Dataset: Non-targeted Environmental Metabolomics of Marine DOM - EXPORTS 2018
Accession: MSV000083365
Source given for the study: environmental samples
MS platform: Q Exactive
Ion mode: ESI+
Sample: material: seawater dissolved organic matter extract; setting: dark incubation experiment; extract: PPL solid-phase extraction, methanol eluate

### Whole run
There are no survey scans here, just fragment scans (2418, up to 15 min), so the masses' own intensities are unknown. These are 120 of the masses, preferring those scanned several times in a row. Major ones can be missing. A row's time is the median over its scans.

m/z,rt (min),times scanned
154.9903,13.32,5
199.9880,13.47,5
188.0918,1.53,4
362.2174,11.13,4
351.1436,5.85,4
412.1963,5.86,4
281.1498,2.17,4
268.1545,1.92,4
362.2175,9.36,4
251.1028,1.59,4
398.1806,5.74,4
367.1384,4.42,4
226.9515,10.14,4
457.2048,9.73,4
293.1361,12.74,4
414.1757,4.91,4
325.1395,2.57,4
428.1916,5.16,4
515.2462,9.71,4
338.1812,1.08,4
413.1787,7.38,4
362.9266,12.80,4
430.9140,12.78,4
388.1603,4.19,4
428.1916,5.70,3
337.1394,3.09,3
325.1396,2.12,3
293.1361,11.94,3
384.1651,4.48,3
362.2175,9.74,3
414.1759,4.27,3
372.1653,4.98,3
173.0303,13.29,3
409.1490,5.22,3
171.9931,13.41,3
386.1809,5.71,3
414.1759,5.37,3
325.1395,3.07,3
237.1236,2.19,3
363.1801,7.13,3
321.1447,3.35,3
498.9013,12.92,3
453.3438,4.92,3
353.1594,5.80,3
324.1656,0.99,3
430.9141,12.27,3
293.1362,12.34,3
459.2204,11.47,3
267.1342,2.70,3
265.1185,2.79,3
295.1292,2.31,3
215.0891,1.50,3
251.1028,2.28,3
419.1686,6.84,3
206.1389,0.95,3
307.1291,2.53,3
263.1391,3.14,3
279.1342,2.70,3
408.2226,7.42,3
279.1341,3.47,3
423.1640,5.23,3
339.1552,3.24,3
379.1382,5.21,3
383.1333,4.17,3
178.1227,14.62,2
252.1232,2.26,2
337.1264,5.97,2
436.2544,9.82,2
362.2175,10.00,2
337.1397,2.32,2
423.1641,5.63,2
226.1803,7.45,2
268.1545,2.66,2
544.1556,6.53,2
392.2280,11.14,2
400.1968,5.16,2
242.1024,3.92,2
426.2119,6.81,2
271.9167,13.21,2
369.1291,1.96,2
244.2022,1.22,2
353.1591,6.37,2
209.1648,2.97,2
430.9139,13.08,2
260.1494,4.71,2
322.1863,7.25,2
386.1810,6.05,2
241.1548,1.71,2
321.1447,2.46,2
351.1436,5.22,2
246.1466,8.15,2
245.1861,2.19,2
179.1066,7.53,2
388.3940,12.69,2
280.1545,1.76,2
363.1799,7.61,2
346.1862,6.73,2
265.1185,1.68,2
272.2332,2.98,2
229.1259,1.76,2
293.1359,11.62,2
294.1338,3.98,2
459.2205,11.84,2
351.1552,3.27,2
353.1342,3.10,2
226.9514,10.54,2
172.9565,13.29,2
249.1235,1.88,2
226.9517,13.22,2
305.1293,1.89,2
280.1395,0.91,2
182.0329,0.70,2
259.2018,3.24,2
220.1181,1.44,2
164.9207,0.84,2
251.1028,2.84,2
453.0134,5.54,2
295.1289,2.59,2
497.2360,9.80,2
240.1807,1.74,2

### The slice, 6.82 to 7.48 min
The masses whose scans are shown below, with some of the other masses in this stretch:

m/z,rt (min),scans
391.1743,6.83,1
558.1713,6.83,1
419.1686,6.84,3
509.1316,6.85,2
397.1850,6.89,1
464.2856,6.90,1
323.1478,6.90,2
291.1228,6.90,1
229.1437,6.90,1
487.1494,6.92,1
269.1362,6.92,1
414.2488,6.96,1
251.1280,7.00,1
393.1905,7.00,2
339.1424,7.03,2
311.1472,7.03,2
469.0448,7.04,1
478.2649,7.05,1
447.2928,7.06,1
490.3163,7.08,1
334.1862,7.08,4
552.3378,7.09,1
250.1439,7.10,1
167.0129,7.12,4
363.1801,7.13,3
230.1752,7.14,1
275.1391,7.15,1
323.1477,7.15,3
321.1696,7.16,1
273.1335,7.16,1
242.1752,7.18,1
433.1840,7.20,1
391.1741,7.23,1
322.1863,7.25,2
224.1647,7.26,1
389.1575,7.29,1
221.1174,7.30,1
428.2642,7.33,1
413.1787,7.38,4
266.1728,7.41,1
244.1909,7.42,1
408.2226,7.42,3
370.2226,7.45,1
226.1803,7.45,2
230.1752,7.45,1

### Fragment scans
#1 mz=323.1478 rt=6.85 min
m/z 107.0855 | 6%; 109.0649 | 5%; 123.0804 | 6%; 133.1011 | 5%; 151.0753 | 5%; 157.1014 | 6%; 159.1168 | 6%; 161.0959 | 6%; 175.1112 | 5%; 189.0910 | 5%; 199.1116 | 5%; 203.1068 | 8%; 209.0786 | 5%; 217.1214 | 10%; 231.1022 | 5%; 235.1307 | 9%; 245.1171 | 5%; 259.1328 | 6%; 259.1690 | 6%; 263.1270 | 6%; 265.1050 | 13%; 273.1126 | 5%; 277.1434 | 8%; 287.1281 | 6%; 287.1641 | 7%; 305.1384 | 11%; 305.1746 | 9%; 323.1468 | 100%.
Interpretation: Best ion formula, uncertain: C15H24NaO6+.
Peak assignments:
  323.1468 C15H24NaO6+ precursor
  265.1050 C12H18NaO5+ loss of C3H6O
  263.1270 C15H19O4+
  245.1171 C15H17O3+
  235.1307 C12H20NaO3+ loss of C3H4O3
  231.1022 C14H15O3+
  209.0786 C9H14NaO4+
  203.1068 C13H15O2+
  199.1116 C14H15O+
  189.0910 C12H13O2+
  175.1112 C12H15O+
  161.0959 C11H13O+
  159.1168 C12H15+
  157.1014 C12H13+
  151.0753 C9H11O2+
  133.1011 C10H13+
  109.0649 C7H9O+
  107.0855 C8H11+

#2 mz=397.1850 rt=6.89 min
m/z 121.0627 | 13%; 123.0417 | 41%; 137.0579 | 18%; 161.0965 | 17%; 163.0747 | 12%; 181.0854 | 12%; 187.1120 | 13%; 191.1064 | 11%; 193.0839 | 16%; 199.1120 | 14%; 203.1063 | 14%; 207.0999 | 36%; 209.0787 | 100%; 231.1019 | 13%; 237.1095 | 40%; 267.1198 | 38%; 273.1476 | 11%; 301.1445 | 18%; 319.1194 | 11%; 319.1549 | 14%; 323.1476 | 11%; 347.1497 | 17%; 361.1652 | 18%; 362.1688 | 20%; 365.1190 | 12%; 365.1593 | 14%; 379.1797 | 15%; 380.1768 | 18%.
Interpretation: Precursor loses CH4O to 365.1593. Formula: undetermined. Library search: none.

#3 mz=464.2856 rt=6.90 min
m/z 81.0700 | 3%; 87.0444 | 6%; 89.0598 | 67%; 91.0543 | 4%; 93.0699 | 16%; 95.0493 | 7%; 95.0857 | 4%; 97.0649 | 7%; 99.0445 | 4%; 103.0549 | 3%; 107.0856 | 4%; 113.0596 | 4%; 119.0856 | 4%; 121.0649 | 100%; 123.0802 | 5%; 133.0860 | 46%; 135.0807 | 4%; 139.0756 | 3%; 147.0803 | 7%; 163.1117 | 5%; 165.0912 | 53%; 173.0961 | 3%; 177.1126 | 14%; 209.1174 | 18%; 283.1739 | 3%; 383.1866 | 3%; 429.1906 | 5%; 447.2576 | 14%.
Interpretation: [M+NH4]+ of C22H38O9; best candidate, uncertain: OCCOCCOCCOCCOCCOCCOCCOCCOc1ccccc1. Class: Phenol ethers.
Peak assignments:
  209.1174 C12H17O3+
  177.1126 C8H17O4+
  165.0912 C10H13O2+
  163.1117 C11H15O+
  147.0803 C10H11O+
  135.0807 C9H11O+
  133.0860 C6H13O3+
  121.0649 C8H9O+
  99.0445 C5H7O2+
  97.0649 C6H9O+
  95.0493 C6H7O+
  93.0699 C7H9+
  89.0598 C4H9O2+
  87.0444 C4H7O2+
Ranked candidates for C22H38O9 [M+NH4]+:
  OCCOCCOCCOCCOCCOCCOCCOCCOc1ccccc1, p=66%
  none of these, p=34%

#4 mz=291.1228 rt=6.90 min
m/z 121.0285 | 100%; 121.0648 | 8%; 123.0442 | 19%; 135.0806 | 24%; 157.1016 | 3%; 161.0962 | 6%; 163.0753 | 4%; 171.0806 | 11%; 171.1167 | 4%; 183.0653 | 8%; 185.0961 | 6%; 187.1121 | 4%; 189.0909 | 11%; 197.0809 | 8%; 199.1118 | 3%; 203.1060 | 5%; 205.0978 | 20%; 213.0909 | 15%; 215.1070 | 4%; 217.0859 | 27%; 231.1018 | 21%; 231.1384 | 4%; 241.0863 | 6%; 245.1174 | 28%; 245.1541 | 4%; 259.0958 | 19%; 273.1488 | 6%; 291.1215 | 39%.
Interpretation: The ion is C16H19O5+.
Peak assignments:
  291.1215 C16H19O5+ precursor
  259.0958 C15H15O4+ loss of CH4O
  245.1174 C15H17O3+ loss of CH2O2
  241.0863 C15H13O3+
  231.1018 C14H15O3+ loss of C2H4O2
  217.0859 C13H13O3+ loss of C3H6O2
  215.1070 C14H15O2+ loss of C2H4O3
  213.0909 C14H13O2+ loss of C2H6O3
  203.1060 C13H15O2+ loss of C3H4O3
  197.0809 C10H13O4+ loss of C6H6O
  189.0909 C12H13O2+
  185.0961 C13H13O+
  183.0653 C9H11O4+
  171.0806 C12H11O+
  161.0962 C11H13O+
  135.0806 C9H11O+
  123.0442 C7H7O2+
  121.0648 C8H9O+
  121.0285 C7H5O2+

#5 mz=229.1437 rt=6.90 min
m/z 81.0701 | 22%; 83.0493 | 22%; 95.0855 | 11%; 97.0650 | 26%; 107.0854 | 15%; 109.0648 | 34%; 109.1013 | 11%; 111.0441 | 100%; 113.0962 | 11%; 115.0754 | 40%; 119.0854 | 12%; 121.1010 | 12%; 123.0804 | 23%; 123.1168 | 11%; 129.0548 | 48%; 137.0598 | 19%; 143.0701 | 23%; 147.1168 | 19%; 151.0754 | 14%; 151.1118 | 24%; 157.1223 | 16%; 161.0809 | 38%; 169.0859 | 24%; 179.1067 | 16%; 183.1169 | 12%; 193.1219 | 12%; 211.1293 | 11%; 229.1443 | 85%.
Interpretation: The ion is C12H21O4+.
Peak assignments:
  229.1443 C12H21O4+ precursor
  193.1219 C12H17O2+ loss of 2 H2O
  179.1067 C11H15O2+
  169.0859 C9H13O3+ loss of C3H8O
  161.0809 C7H13O4+ loss of C5H8
  157.1223 C9H17O2+ loss of C3H4O2
  151.1118 C10H15O+ loss of C2H6O3
  151.0754 C9H11O2+
  147.1168 C11H15+
  143.0701 C7H11O3+ loss of C5H10O
  129.0548 C6H9O3+
  123.1168 C9H15+
  121.1010 C9H13+
  119.0854 C9H11+
  115.0754 C6H11O2+
  113.0962 C7H13O+
  111.0441 C6H7O2+
  109.1013 C8H13+
  109.0648 C7H9O+
  107.0854 C8H11+
  97.0650 C6H9O+
  95.0855 C7H11+
  83.0493 C5H7O+
  81.0701 C6H9+
Ranked candidates for C12H20O4 [M+H]+:
  C=CCCCOC(=O)CCCCCC(=O)O (in silico), p=6%
  1,7-dioxacyclotetradecane-8,14-dione, O=C1CCCCCC(=O)OCCCCCO1, p=4%
  none of these, p=90%

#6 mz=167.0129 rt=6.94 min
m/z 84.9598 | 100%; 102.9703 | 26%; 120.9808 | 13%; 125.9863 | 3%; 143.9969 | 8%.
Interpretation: Likely inorganic or metal-containing ion.

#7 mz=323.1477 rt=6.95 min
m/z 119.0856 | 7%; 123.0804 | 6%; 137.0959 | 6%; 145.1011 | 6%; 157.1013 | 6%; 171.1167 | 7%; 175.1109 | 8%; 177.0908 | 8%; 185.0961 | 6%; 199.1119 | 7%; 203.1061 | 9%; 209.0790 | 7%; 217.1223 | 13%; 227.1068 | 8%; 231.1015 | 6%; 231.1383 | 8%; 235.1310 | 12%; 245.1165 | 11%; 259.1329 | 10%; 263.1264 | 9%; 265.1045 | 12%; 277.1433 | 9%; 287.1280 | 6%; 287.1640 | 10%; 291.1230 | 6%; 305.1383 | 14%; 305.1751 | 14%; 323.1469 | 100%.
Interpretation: Best ion formula, uncertain: C15H24NaO6+.
Peak assignments:
  323.1469 C15H24NaO6+ precursor
  265.1045 C12H18NaO5+ loss of C3H6O
  263.1264 C13H20NaO4+ loss of C2H4O2
  245.1165 C15H17O3+
  235.1310 C12H20NaO3+ loss of C3H4O3
  231.1383 C15H19O2+
  231.1015 C14H15O3+
  227.1068 C15H15O2+
  217.1223 C14H17O2+
  209.0790 C9H14NaO4+
  203.1061 C13H15O2+
  199.1119 C14H15O+
  185.0961 C13H13O+
  177.0908 C11H13O2+
  175.1109 C12H15O+
  171.1167 C13H15+
  157.1013 C12H13+
  145.1011 C11H13+
  137.0959 C9H13O+
  119.0856 C9H11+

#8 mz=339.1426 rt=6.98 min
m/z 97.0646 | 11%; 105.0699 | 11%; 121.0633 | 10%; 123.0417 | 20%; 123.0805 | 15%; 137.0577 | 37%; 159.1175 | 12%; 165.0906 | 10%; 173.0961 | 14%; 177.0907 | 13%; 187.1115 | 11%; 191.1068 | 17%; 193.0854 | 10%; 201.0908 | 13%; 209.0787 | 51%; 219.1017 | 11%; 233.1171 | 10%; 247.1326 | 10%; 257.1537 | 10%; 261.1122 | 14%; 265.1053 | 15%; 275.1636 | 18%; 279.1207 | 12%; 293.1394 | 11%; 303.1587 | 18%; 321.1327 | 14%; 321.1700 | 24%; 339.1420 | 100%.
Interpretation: Precursor loses H2O to 321.1327, C2H4O2 to 279.1207, C6H10O4 to 193.0854, C6H10O5 to 177.0907. By mass alone: 105.0699 C8H9+, 97.0646 C6H9O+. Formula: undetermined. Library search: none.

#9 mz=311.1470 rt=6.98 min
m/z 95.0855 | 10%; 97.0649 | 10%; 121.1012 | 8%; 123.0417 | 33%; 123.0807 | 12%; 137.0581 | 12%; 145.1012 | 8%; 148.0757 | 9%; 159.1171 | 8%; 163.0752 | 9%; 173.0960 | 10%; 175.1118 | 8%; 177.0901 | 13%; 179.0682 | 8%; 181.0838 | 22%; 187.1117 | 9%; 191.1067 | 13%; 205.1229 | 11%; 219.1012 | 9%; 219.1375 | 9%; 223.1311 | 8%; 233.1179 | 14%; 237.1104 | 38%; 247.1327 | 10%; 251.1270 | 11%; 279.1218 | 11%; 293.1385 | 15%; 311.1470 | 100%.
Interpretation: Ion C14H24NaO6+, likely [M+Na]+ of C14H24O6; structure open. A better scan would help confirm this.
Peak assignments:
  311.1470 C14H24NaO6+ precursor
  251.1270 C14H19O4+
  237.1104 C11H18NaO4+ loss of C3H6O2
  233.1179 C14H17O3+
  223.1311 C11H20NaO3+ loss of C3H4O3
  219.1375 C14H19O2+
  219.1012 C13H15O3+
  205.1229 C13H17O2+
  191.1067 C12H15O2+
  187.1117 C13H15O+
  181.0838 C8H14NaO3+
  179.0682 C8H12NaO3+
  175.1118 C12H15O+
  173.0960 C12H13O+
  163.0752 C10H11O2+
  159.1171 C12H15+
  145.1012 C11H13+
  137.0581 C6H10NaO2+
  123.0417 C5H8NaO2+
  121.1012 C9H13+
  97.0649 C6H9O+
  95.0855 C7H11+

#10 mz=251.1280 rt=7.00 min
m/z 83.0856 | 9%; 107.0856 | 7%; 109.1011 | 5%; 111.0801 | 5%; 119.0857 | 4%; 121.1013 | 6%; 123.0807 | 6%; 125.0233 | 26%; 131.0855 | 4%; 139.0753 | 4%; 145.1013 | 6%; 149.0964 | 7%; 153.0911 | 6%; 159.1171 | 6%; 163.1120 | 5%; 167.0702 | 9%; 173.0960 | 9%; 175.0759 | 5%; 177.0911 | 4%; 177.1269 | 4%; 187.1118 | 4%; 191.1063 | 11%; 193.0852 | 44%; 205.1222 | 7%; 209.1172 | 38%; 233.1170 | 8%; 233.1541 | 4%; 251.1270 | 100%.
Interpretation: The ion is C14H19O4+.
Peak assignments:
  251.1270 C14H19O4+ precursor
  233.1170 C14H17O3+ loss of H2O
  209.1172 C12H17O3+ loss of C2H2O
  205.1222 C13H17O2+ loss of CH2O2
  193.0852 C11H13O3+ loss of C3H6O
  191.1063 C12H15O2+ loss of C2H4O2
  187.1118 C13H15O+ loss of CH2O2 + H2O
  177.1269 C12H17O+ loss of C2H2O3
  177.0911 C11H13O2+ loss of C3H6O2
  175.0759 C11H11O2+ loss of C3H8O2
  173.0960 C12H13O+ loss of C2H6O3
  167.0702 C9H11O3+ loss of C5H8O
  163.1120 C11H15O+ loss of C3H4O3
  159.1171 C12H15+ loss of C2H4O4
  153.0911 C9H13O2+ loss of C5H6O2
  149.0964 C10H13O+
  145.1013 C11H13+
  139.0753 C8H11O2+
  131.0855 C10H11+
  125.0233 C6H5O3+
  121.1013 C9H13+
  119.0857 C9H11+
  111.0801 C7H11O+
  109.1011 C8H13+
  107.0856 C8H11+
  83.0856 C6H11+

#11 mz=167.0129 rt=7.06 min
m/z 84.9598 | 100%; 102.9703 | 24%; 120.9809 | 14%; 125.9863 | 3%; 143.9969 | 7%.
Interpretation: Likely inorganic or metal-containing ion.

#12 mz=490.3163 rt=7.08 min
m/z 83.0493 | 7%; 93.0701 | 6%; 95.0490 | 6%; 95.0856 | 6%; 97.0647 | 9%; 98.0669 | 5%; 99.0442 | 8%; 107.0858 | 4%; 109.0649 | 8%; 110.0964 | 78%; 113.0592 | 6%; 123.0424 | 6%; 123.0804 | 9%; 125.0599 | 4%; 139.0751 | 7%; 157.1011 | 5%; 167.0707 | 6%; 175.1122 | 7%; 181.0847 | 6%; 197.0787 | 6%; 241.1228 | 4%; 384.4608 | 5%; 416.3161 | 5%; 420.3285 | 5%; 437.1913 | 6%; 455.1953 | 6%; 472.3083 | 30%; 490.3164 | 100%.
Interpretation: The ion is C28H44NO6+. A better scan would help confirm this.
Peak assignments:
  490.3164 C28H44NO6+ precursor
  416.3161 C26H42NO3+ loss of C2H2O3
  241.1228 C16H17O2+
  175.1122 C12H15O+
  167.0707 C9H11O3+
  157.1011 C12H13+
  139.0751 C8H11O2+
  125.0599 C7H9O2+
  113.0592 C6H9O2+
  110.0964 C7H12N+
  109.0649 C7H9O+
  107.0858 C8H11+
  99.0442 C5H7O2+
  97.0647 C6H9O+
  95.0856 C7H11+
  95.0490 C6H7O+
  93.0701 C7H9+
  83.0493 C5H7O+
Ranked candidates for C28H43NO6 [M+H]+:
  Borrelidin, CC1CC(C)CC(C)C(O)C(C#N)=CC=CCC(C2CCCC2C(=O)O)OC(=O)CC(O)C(C)C1, p=13%
  none of these, p=87%

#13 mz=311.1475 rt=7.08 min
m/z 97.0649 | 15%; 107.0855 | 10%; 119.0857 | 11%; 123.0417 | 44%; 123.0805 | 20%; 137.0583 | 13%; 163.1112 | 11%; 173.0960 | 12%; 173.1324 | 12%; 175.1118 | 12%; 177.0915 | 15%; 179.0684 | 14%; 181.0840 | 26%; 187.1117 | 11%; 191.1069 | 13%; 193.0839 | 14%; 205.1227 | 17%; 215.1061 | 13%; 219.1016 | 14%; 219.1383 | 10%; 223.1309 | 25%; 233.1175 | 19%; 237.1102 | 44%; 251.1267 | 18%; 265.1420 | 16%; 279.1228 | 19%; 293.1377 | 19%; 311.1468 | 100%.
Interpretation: Best ion formula, uncertain: C14H24NaO6+. A better scan would help confirm this.
Peak assignments:
  311.1468 C14H24NaO6+ precursor
  265.1420 C13H22NaO4+ loss of CH2O2
  237.1102 C11H18NaO4+ loss of C3H6O2
  233.1175 C14H17O3+
  223.1309 C11H20NaO3+ loss of C3H4O3
  219.1383 C14H19O2+
  219.1016 C13H15O3+
  215.1061 C14H15O2+
  205.1227 C13H17O2+
  193.0839 C9H14NaO3+
  191.1069 C12H15O2+
  187.1117 C13H15O+
  181.0840 C8H14NaO3+
  179.0684 C8H12NaO3+
  177.0915 C11H13O2+
  175.1118 C12H15O+
  173.1324 C13H17+
  173.0960 C12H13O+
  163.1112 C11H15O+
  137.0583 C6H10NaO2+
  123.0417 C5H8NaO2+
  119.0857 C9H11+
  107.0855 C8H11+
  97.0649 C6H9O+

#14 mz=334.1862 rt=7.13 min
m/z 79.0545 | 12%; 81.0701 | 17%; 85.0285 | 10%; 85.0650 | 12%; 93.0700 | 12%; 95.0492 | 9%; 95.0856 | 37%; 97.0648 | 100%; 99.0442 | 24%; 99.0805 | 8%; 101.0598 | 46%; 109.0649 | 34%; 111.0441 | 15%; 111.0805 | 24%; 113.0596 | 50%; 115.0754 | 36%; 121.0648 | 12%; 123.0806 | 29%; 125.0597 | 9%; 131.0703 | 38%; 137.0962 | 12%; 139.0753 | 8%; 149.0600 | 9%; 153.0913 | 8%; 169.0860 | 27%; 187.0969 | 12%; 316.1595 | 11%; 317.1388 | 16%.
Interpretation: Ion C15H28NO7+, likely [M+NH4]+ of C15H24O7; structure open.
Peak assignments:
  187.0969 C9H15O4+
  169.0860 C9H13O3+
  153.0913 C9H13O2+
  149.0600 C9H9O2+
  139.0753 C8H11O2+
  137.0962 C9H13O+
  131.0703 C6H11O3+
  125.0597 C7H9O2+
  121.0648 C8H9O+
  115.0754 C6H11O2+
  113.0596 C6H9O2+
  111.0805 C7H11O+
  111.0441 C6H7O2+
  109.0649 C7H9O+
  101.0598 C5H9O2+
  99.0805 C6H11O+
  99.0442 C5H7O2+
  97.0648 C6H9O+
  95.0856 C7H11+
  95.0492 C6H7O+
  93.0700 C7H9+
  85.0650 C5H9O+
  85.0285 C4H5O2+
  81.0701 C6H9+
  79.0545 C6H7+
Ranked candidates for C15H24O7 [M+NH4]+:
  CC1(C)OCC(C2OC(C)(C)OC2C2OC(C)(C)OC2=O)O1, p=11%
  none of these, p=89%

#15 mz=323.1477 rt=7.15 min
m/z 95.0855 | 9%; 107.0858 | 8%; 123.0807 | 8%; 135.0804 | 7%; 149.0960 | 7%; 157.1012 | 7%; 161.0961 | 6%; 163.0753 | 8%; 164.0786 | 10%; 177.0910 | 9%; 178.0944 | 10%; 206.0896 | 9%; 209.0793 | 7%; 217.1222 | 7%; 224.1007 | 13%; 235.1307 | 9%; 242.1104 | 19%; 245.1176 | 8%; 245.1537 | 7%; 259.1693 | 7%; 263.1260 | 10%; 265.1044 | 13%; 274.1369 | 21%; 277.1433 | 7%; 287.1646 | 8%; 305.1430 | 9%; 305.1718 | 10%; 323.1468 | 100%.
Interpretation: Precursor loses CH2O2 to 277.1433, C2H4O2 to 263.1260, C6H10O4 to 177.0910, C6H10O5 to 161.0961. By mass alone: 157.1012 C12H13+, 149.0960 C10H13O+, 135.0804 C9H11O+, 107.0858 C8H11+, 95.0855 C7H11+. Formula: undetermined. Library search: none.

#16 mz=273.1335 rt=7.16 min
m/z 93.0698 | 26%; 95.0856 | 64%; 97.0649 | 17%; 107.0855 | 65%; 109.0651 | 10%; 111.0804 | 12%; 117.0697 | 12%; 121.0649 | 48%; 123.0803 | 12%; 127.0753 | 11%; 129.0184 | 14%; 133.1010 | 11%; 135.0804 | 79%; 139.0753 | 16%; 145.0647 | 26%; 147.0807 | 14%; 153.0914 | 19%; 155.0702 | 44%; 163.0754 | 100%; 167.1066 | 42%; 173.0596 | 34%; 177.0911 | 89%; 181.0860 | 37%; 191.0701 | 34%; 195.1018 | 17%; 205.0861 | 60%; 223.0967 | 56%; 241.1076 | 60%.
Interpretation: The ion is C13H21O6+.
Peak assignments:
  241.1076 C12H17O5+ loss of CH4O
  223.0967 C12H15O4+
  205.0861 C12H13O3+
  195.1018 C11H15O3+ loss of C2H6O3
  191.0701 C11H11O3+
  181.0860 C10H13O3+ loss of C3H8O3
  177.0911 C11H13O2+
  173.0596 C11H9O2+
  167.1066 C10H15O2+
  163.0754 C10H11O2+
  155.0702 C8H11O3+
  153.0914 C9H13O2+
  147.0807 C10H11O+
  145.0647 C10H9O+
  139.0753 C8H11O2+
  135.0804 C9H11O+
  133.1010 C10H13+
  129.0184 C5H5O4+
  127.0753 C7H11O2+
  121.0649 C8H9O+
  117.0697 C9H9+
  111.0804 C7H11O+
  109.0651 C7H9O+
  107.0855 C8H11+
  97.0649 C6H9O+
  95.0856 C7H11+
  93.0698 C7H9+

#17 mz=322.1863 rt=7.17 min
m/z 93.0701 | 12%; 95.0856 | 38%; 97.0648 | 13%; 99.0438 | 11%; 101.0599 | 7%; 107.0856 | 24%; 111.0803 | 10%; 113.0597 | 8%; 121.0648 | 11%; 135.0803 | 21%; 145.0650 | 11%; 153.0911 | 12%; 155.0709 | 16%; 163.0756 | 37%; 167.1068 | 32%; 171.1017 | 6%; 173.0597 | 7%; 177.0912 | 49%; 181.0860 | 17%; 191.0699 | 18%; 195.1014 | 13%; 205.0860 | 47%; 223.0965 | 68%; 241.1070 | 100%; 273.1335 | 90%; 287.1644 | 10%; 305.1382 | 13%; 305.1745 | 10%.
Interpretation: Ion C14H28NO7+, likely [M+NH4]+ of C14H24O7; structure open.
Peak assignments:
  273.1335 C13H21O6+
  241.1070 C12H17O5+
  223.0965 C12H15O4+
  205.0860 C12H13O3+
  195.1014 C11H15O3+
  191.0699 C11H11O3+
  177.0912 C11H13O2+
  173.0597 C11H9O2+
  171.1017 C9H15O3+
  167.1068 C10H15O2+
  163.0756 C10H11O2+
  155.0709 C8H11O3+
  153.0911 C9H13O2+
  145.0650 C10H9O+
  135.0803 C9H11O+
  121.0648 C8H9O+
  113.0597 C6H9O2+
  111.0803 C7H11O+
  107.0856 C8H11+
  101.0599 C5H9O2+
  99.0438 C5H7O2+
  97.0648 C6H9O+
  95.0856 C7H11+
  93.0701 C7H9+

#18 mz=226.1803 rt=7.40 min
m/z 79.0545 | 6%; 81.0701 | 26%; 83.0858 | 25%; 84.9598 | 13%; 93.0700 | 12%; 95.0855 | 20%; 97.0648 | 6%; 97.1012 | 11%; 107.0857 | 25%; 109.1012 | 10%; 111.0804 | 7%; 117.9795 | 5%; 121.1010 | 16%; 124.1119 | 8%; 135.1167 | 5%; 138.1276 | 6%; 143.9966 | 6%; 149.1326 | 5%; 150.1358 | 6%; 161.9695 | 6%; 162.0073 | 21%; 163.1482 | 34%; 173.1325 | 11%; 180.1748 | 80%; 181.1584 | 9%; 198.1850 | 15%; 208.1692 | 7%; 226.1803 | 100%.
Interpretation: The ion is C13H24NO2+.
Peak assignments:
  226.1803 C13H24NO2+ precursor
  208.1692 C13H22NO+ loss of H2O
  198.1850 C12H24NO+ loss of CO
  181.1584 C12H21O+ loss of CH3NO
  180.1748 C12H22N+ loss of CH2O2
  173.1325 C13H17+ loss of 2 H2O + NH3
  163.1482 C12H19+ loss of CH5NO2
  149.1326 C11H17+ loss of C2H7NO2
  138.1276 C9H16N+ loss of C4H8O2
  135.1167 C10H15+ loss of C3H9NO2
  124.1119 C8H14N+
  121.1010 C9H13+
  111.0804 C7H11O+
  109.1012 C8H13+
  107.0857 C8H11+
  97.1012 C7H13+
  97.0648 C6H9O+
  95.0855 C7H11+
  93.0700 C7H9+
  83.0858 C6H11+
  81.0701 C6H9+
  79.0545 C6H7+

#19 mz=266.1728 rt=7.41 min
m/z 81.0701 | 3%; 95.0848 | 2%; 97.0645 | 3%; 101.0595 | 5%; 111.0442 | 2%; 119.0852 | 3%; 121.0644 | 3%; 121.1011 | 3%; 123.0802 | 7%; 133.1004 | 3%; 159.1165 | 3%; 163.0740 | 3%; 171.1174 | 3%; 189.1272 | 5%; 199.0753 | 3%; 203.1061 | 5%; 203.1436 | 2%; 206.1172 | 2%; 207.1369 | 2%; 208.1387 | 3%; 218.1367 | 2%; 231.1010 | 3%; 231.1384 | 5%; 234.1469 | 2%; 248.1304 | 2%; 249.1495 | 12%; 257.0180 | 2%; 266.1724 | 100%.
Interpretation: The ion is C13H25NNaO3+. Another ion of the same compound would help confirm this.

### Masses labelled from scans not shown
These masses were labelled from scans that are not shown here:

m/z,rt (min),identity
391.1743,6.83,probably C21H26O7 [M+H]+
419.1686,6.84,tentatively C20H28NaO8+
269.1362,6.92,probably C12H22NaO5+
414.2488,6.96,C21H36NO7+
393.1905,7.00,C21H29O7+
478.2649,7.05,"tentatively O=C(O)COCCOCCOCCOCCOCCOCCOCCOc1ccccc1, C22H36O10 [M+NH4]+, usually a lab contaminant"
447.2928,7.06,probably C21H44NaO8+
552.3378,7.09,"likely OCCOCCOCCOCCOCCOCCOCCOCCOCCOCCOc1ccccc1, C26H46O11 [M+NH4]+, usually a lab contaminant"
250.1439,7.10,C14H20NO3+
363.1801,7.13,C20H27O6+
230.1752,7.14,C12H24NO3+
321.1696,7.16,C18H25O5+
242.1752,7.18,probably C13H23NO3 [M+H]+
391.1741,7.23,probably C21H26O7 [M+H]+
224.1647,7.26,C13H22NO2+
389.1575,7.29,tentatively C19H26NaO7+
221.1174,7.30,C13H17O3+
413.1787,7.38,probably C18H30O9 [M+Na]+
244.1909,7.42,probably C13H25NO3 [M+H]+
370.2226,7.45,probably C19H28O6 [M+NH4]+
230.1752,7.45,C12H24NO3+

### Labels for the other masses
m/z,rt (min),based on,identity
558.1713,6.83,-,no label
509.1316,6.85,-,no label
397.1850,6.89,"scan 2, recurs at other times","no label (perhaps background, or a peak's tail)"
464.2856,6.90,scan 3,"tentatively OCCOCCOCCOCCOCCOCCOCCOCCOc1ccccc1, C22H38O9 [M+NH4]+, usually a lab contaminant"
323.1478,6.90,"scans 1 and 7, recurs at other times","tentatively C15H24NaO6+ (perhaps background, or a peak's tail)"
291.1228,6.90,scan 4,C16H19O5+
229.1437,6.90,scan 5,C12H21O4+
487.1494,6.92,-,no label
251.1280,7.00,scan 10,C14H19O4+
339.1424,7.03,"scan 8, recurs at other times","no label (perhaps background, or a peak's tail)"
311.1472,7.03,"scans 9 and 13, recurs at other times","probably C14H24O6 [M+Na]+ (perhaps background, or a peak's tail)"
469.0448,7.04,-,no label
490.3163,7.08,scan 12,probably C28H44NO6+
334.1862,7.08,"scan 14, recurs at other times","probably C15H24O7 [M+NH4]+ (perhaps background, or a peak's tail)"
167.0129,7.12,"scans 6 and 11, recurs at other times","probably an inorganic or metal-containing ion (perhaps background, or a peak's tail)"
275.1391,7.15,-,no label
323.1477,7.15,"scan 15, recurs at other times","no label (perhaps background, or a peak's tail)"
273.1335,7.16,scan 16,C13H21O6+
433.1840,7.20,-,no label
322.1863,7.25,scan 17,probably C14H24O7 [M+NH4]+
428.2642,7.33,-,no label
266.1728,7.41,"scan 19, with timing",probably [M+Na]+ of the molecule that gives 244.1909 (C13H25NO3)
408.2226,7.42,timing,probably [M+NH4]+ of the molecule that gives 413.1787 (C18H30O9)
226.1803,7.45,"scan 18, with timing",probably [M+H-H2O]+ of the molecule that gives 244.1909 (C13H25NO3)

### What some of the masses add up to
- At 7.38 min, 2 masses probably come from one molecule, C18H30O9: 413.1787 [M+Na]+ and 408.2226 [M+NH4]+.
- At 7.42 min, 3 masses probably come from one molecule, C13H25NO3: 244.1909 [M+H]+, 266.1728 [M+Na]+ and 226.1803 [M+H-H2O]+.